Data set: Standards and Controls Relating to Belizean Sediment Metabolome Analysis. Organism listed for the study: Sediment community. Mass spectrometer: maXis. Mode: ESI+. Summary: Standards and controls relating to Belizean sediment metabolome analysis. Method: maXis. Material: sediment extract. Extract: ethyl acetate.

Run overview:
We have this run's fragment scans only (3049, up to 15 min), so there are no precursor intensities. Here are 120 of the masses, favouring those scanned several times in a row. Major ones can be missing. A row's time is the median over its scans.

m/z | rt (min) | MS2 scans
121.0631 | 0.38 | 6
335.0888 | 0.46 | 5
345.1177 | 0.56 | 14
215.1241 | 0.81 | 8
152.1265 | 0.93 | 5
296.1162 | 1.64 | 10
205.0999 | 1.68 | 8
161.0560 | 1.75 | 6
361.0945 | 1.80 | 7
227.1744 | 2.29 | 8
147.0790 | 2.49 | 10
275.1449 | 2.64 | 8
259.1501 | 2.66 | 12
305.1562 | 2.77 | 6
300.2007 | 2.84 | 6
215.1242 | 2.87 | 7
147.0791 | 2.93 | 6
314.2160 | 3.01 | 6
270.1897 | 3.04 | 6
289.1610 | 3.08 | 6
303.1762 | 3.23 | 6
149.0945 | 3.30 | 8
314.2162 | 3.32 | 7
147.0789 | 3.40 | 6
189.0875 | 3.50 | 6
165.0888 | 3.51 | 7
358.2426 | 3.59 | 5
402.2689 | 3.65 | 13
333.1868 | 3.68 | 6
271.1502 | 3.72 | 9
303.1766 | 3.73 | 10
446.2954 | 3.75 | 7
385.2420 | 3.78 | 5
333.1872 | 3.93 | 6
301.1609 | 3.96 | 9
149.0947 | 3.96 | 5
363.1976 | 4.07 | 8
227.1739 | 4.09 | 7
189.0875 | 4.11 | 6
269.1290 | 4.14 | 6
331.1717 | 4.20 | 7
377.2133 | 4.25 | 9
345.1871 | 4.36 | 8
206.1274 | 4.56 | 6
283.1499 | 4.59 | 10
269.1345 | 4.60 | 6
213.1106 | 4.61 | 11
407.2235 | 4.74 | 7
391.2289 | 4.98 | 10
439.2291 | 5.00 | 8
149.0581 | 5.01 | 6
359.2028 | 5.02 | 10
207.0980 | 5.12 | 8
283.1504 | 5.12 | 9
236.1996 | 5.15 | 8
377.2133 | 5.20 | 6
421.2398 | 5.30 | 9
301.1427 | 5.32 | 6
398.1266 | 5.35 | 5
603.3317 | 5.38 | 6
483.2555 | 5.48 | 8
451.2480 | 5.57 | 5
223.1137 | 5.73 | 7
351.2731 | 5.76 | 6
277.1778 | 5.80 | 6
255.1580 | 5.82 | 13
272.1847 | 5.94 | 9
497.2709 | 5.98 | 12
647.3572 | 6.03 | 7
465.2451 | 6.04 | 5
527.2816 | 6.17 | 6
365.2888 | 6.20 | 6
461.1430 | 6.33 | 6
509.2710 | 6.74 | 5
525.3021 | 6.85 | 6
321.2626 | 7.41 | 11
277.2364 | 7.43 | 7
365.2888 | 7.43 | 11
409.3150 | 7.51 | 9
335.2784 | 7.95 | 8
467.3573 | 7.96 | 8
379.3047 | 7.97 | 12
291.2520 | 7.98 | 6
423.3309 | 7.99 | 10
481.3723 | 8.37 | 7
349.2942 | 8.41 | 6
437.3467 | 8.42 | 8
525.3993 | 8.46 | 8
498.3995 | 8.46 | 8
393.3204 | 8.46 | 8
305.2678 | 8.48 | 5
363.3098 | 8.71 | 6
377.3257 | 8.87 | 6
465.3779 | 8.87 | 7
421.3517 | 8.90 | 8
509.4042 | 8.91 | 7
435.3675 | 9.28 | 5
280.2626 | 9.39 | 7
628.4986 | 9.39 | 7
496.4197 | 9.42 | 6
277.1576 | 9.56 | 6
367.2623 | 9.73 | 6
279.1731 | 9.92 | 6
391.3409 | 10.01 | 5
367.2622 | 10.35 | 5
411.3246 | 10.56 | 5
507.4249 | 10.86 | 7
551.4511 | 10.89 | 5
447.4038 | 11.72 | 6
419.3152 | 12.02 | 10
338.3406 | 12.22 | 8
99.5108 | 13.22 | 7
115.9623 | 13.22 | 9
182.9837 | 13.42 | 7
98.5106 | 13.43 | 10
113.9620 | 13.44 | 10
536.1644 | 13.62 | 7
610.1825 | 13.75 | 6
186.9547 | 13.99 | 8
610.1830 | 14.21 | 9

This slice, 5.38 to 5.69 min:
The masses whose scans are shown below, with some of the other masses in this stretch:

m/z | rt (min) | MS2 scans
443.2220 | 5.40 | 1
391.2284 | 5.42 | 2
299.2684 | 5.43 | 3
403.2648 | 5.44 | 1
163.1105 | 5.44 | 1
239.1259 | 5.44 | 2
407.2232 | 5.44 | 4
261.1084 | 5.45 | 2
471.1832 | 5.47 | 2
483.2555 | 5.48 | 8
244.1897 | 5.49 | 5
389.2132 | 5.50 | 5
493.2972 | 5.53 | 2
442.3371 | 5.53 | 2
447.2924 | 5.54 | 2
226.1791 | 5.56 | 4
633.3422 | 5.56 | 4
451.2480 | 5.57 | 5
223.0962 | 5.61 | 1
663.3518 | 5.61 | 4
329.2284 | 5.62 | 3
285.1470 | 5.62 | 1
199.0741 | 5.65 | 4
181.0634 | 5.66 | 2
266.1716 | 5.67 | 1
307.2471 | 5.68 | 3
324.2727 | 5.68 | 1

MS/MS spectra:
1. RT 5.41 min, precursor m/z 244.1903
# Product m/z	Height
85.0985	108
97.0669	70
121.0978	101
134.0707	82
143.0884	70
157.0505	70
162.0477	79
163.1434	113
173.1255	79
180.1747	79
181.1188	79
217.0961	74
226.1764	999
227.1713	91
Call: Ion formula probably C13H26NO3+.

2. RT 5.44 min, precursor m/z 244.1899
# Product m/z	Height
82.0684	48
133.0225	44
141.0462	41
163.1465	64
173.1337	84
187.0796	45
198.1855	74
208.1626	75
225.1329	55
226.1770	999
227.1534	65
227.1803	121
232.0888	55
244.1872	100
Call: Ion formula C13H26NO3+; adduct and structure open.

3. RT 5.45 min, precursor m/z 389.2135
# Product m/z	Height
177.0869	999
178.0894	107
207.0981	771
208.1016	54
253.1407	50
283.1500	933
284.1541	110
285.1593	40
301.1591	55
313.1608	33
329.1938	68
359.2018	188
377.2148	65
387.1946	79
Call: Ion C15H29N6O6+, likely [M+H]+ of C15H28N6O6; structure open. Estimated probability 0.74.
Peak assignments:
177.0869: C7H9N6+
207.0981: C8H11N6O+
283.1500: C11H19N6O3+ (C4H10O3 lost)
301.1591: C11H21N6O4+ (C4H8O2 lost)
359.2018: C14H27N6O5+ (CH2O lost)
Ranked candidates for C15H28N6O6 [M+H]+:
COCN(COC)c1nc(N(COC)COC)nc(N2COC(C)OC2)n1, p=9%
COCN(CC=O)c1nc(N(COC)COC)nc(N(COC)COC)n1, p=6%
none of these, p=85%

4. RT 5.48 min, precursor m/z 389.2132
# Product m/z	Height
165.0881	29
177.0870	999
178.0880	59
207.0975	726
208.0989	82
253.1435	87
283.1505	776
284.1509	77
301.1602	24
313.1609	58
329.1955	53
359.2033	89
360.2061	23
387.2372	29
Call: Ion C15H29N6O6+, likely [M+H]+ of C15H28N6O6; structure open. Estimated probability 0.85.
Peak assignments:
177.0870: C7H9N6+
207.0975: C8H11N6O+
Ranked candidates for C15H28N6O6 [M+H]+:
COCN(COC)c1nc(N(COC)COC)nc(N2COC(C)OC2)n1, p=10%
COCN(COC)c1nc(N(COC)COC)nc(N(COC)C(C)=O)n1 (in silico), p=3%
none of these, p=87%

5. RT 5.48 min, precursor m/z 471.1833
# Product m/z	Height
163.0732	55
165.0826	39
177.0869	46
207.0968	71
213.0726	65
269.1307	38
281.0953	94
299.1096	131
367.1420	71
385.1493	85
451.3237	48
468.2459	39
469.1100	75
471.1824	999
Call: Ion formula probably C20H32NaO11+. The call may need more than this one scan.

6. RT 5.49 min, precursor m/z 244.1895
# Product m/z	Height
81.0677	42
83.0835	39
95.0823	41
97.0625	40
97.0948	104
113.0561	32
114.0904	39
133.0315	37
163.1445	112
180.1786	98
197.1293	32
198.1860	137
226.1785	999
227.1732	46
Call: [M+H]+ of C13H25NO3; a weak lead is N-Undecanoylglycine, CCCCCCCCCCC(=O)NCC(=O)O or something close to it. Estimated probability 0.54. Class: Carboxylic acids and derivatives.
Peak assignments:
226.1785: C13H24NO2+ (H2O lost)

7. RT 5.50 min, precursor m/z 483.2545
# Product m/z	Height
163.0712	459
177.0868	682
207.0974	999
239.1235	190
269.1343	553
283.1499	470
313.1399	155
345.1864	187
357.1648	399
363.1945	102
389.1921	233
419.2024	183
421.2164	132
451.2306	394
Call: No formula scored well. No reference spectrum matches.

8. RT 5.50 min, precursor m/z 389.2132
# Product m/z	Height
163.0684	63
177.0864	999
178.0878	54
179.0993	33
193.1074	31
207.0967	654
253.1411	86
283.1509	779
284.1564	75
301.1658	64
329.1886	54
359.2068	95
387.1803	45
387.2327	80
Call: Ion C15H29N6O6+, likely [M+H]+ of C15H28N6O6; structure open. Estimated probability 0.74.
Peak assignments:
283.1509: C13H21N3O4+•
Ranked candidates for C15H28N6O6 [M+H]+:
COCN(COC)c1nc(N(COC)COC)nc(N2COC(C)OC2)n1, p=9%
COCN(CC=O)c1nc(N(COC)COC)nc(N(COC)COC)n1, p=6%
none of these, p=85%

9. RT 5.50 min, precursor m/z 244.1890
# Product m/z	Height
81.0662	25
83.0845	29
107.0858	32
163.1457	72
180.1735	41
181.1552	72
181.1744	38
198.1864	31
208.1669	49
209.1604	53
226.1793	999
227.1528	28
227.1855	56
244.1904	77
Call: [M+H]+ of C13H25NO3; a weak lead is N-Undecanoylglycine, CCCCCCCCCCC(=O)NCC(=O)O or something close to it. This scan alone may not settle the call. Estimated probability 0.50.
Peak assignments:
180.1735: C12H22N+ (CH2O2 + H2O lost)
226.1793: C13H24NO2+ (H2O lost)
244.1904: C13H26NO3+ precursor

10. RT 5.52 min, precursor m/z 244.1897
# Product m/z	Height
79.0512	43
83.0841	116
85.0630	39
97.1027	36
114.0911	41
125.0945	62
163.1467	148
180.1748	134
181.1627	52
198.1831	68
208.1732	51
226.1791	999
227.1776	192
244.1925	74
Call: [M+H]+ of C13H25NO3; a weak lead is N-Undecanoylglycine, CCCCCCCCCCC(=O)NCC(=O)O or something close to it. This scan alone may not settle the call. Estimated probability 0.50.
Peak assignments:
83.0841: C6H11+ (C7H15NO3 lost)
114.0911: C6H12NO+ (C7H14O2 lost)
125.0945: C8H13O+ (C5H13NO2 lost)
163.1467: C12H19+
198.1831: C12H24NO+ (CH2O2 lost)
226.1791: C13H24NO2+ (H2O lost)

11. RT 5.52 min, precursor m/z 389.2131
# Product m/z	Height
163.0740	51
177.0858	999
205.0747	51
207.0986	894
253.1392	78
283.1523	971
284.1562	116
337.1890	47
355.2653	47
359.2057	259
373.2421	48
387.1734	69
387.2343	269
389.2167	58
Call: Ion C15H29N6O6+, likely [M+H]+ of C15H28N6O6; structure open. This scan alone may not settle the call. Estimated probability 0.82.
Peak assignments:
163.0740: C10H11O2+
177.0858: C6H13N2O4+
207.0986: C10H13N3O2+•
253.1392: C10H17N6O2+ (C5H12O4 lost)
Ranked candidates for C15H28N6O6 [M+H]+:
COCN(COC)c1nc(N(COC)COC)nc(N2COC(C)OC2)n1, p=9%
COCN(COC)c1nc(N(COC)COC)nc(N(COC)C(C)=O)n1 (in silico), p=3%
none of these, p=88%

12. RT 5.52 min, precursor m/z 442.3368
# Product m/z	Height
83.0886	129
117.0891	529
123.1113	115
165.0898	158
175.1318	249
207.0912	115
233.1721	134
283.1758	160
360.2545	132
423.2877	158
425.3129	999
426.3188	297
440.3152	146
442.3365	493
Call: Ion formula probably C21H48NO8+. Another ion of the same compound would help confirm this.

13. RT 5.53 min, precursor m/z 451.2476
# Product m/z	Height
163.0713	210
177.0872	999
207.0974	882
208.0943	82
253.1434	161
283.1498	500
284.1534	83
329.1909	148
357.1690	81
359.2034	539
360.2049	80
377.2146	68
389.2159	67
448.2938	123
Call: Ion formula probably C17H35N6O8+. Estimated probability 0.57.
Peak assignments:
163.0713: C6H7N6+
177.0872: C7H9N6+
207.0974: C8H11N6O+
283.1498: C13H21N3O4+•
357.1690: C10H25N6O8+ (C7H10 lost)
359.2034: C16H29N3O6+•
Ranked candidates for C17H34N6O8 [M+H]+:
COCOCN(COC)c1nc(N(COC)COC)nc(N(COC)COCOC)n1, p=16%
none of these, p=84%

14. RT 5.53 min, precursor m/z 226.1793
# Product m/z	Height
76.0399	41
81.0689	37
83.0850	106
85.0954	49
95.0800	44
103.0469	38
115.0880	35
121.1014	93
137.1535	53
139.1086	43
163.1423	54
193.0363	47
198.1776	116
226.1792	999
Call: Ion formula probably C13H24NO2+. This scan alone may not settle the call.

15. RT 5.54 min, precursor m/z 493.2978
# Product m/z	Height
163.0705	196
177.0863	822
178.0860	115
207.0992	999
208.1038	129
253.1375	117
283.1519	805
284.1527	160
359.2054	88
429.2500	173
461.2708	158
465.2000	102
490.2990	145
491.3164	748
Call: Mass differences fit CH4O to 461.2708. No formula scored well. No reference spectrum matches.

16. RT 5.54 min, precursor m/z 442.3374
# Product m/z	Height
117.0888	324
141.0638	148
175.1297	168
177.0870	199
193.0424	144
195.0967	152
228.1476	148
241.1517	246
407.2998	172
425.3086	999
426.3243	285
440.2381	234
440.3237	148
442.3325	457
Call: Mass differences fit NH3 to 425.3086. No formula scored well. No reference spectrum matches.

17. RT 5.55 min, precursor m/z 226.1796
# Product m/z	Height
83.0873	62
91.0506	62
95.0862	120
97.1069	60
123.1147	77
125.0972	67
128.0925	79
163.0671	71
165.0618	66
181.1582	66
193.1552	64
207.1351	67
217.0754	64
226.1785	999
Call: Ion formula probably C13H24NO2+.

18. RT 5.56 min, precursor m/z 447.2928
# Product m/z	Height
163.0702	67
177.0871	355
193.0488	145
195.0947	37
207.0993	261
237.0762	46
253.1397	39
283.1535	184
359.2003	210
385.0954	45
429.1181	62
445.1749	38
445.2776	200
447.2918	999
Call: Ion formula probably C21H44NaO8+. Another ion of the same compound would help confirm this.

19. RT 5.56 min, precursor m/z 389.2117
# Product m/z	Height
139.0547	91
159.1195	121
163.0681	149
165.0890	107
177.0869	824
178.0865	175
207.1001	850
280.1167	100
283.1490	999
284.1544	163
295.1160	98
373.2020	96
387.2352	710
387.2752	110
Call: Ion formula probably C15H29N6O6+. This scan alone may not settle the call. Estimated probability 0.82.
Peak assignments:
165.0890: C10H13O2+
177.0869: C7H9N6+
283.1490: C11H19N6O3+ (C4H10O3 lost)
Ranked candidates for C15H28N6O6 [M+H]+:
COCN(COC)c1nc(N(COC)COC)nc(N2COC(C)OC2)n1, p=7%
COCN(CC=O)c1nc(N(COC)COC)nc(N(COC)COC)n1, p=4%
none of these, p=89%

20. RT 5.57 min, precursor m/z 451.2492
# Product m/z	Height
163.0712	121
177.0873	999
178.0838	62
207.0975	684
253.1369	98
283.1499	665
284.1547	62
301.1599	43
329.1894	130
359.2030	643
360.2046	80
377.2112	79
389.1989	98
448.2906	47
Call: Ion formula probably C17H35N6O8+. Estimated probability 0.57.
Peak assignments:
163.0712: C6H7N6+
177.0873: C7H9N6+
207.0975: C8H11N6O+
253.1369: C9H21N2O6+ (C8H14N4O2 lost)
283.1499: C13H21N3O4+•
301.1599: C11H21N6O4+ (C6H14O4 lost)
359.2030: C16H29N3O6+•
377.2112: C14H29N6O6+ (C3H6O2 lost)
389.1989: C16H29N4O7+ (CH6N2O lost)
Ranked candidates for C17H34N6O8 [M+H]+:
COCOCN(COC)c1nc(N(COC)COC)nc(N(COC)COCOC)n1, p=17%
none of these, p=83%

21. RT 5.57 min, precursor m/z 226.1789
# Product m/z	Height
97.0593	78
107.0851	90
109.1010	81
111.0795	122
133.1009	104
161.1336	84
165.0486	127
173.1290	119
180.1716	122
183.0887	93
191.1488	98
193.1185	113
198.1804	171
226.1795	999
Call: Ion formula probably C13H24NO2+. This scan alone may not settle the call.

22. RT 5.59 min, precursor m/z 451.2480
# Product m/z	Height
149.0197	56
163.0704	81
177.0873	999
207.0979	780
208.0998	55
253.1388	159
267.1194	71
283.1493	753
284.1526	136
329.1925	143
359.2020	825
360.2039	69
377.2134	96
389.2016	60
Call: Ion formula probably C17H35N6O8+. Estimated probability 0.57.
Peak assignments:
163.0704: C5H11N2O4+
177.0873: C7H9N6+
207.0979: C8H11N6O+
329.1925: C15H27N3O5+•
359.2020: C14H27N6O5+ (C3H8O3 lost)
389.2016: C16H29N4O7+ (CH6N2O lost)
Ranked candidates for C17H34N6O8 [M+H]+:
COCOCN(COC)c1nc(N(COC)COC)nc(N(COC)COCOC)n1, p=17%
none of these, p=83%

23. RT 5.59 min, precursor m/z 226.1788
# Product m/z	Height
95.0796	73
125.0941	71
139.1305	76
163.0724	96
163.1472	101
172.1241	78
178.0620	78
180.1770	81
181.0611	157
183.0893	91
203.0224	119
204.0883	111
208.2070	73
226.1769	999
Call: Small ions: 163.1472 C12H19+. No formula scored well. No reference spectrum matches.

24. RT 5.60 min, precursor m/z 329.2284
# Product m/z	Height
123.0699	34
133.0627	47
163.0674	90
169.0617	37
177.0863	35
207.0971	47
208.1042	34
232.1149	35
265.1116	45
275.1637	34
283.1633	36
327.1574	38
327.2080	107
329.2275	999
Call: Ion formula probably C16H34NaO5+. Another ion of the same compound would help confirm this.

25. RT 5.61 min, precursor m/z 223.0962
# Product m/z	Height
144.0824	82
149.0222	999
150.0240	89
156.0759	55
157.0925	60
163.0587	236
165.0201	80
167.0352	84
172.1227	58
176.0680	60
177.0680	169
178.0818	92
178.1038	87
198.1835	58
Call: Ion C12H15O4+, likely [M+H]+ of C12H14O4; structure open. Estimated probability 0.91. Class: Benzene and substituted derivatives.
Peak assignments:
149.0222: C8H5O3+ (C4H10O lost)
Ranked candidates for C12H14O4 [M+H]+:
Monobutyl phthalate, CCCCOC(=O)c1ccccc1C(=O)O, p=27%
Diethyl phthalate, CCOC(=O)c1ccccc1C(=O)OCC, p=18%
none of these, p=55%

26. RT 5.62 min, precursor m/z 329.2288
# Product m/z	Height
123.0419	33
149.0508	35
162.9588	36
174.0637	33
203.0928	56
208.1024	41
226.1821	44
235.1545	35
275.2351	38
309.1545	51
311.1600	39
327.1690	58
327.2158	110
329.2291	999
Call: Ion formula probably C16H34NaO5+. Another ion of the same compound would help confirm this.

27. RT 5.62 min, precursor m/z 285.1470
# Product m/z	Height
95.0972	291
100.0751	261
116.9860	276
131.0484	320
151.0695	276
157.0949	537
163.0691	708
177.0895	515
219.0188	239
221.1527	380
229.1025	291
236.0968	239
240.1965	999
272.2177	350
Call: Small ions: 100.0751 C5H10NO+. No formula scored well. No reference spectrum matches.

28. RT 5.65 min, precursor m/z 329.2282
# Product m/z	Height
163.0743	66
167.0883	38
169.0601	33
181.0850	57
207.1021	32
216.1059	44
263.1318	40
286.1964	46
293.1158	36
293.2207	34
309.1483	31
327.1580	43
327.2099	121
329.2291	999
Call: Ion formula probably C16H34NaO5+. Another ion of the same compound would help confirm this.

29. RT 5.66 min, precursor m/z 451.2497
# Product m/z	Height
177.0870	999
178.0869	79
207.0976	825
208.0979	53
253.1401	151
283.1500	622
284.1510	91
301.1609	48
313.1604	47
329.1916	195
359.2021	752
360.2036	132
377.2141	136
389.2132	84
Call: Ion formula probably C17H35N6O8+. Estimated probability 0.57.
Peak assignments:
177.0870: C7H9N6+
207.0976: C8H11N6O+
253.1401: C12H19N3O3+•
283.1500: C13H21N3O4+•
329.1916: C13H25N6O4+ (C4H10O4 lost)
359.2021: C14H27N6O5+ (C3H8O3 lost)
Ranked candidates for C17H34N6O8 [M+H]+:
COCOCN(COC)c1nc(N(COC)COC)nc(N(COC)COCOC)n1, p=17%
none of these, p=83%

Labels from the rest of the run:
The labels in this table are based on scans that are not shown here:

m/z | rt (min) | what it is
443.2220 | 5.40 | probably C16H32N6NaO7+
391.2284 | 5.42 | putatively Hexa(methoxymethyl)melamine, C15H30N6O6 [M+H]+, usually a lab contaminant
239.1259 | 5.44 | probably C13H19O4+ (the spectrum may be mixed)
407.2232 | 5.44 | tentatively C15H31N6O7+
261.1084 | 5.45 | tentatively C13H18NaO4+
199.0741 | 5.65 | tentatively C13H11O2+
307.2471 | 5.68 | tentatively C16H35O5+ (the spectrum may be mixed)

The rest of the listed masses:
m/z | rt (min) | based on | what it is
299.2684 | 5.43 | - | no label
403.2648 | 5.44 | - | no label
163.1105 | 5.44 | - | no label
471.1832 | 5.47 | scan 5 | tentatively C20H32NaO11+
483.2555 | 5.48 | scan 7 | no label
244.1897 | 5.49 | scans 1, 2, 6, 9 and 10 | tentatively N-Undecanoylglycine or an isomer, C13H25NO3 [M+H]+
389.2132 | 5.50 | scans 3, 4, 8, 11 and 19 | probably C15H28N6O6 [M+H]+
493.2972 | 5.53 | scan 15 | no label
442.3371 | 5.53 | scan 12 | tentatively C21H48NO8+
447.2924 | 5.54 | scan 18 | tentatively C21H44NaO8+
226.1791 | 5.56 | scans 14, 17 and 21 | tentatively C13H24NO2+
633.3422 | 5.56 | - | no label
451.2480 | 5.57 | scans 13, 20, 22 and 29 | tentatively C17H35N6O8+
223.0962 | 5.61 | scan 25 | probably C12H14O4 [M+H]+
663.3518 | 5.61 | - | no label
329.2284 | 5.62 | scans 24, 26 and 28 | tentatively C16H34NaO5+
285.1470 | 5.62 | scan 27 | no label
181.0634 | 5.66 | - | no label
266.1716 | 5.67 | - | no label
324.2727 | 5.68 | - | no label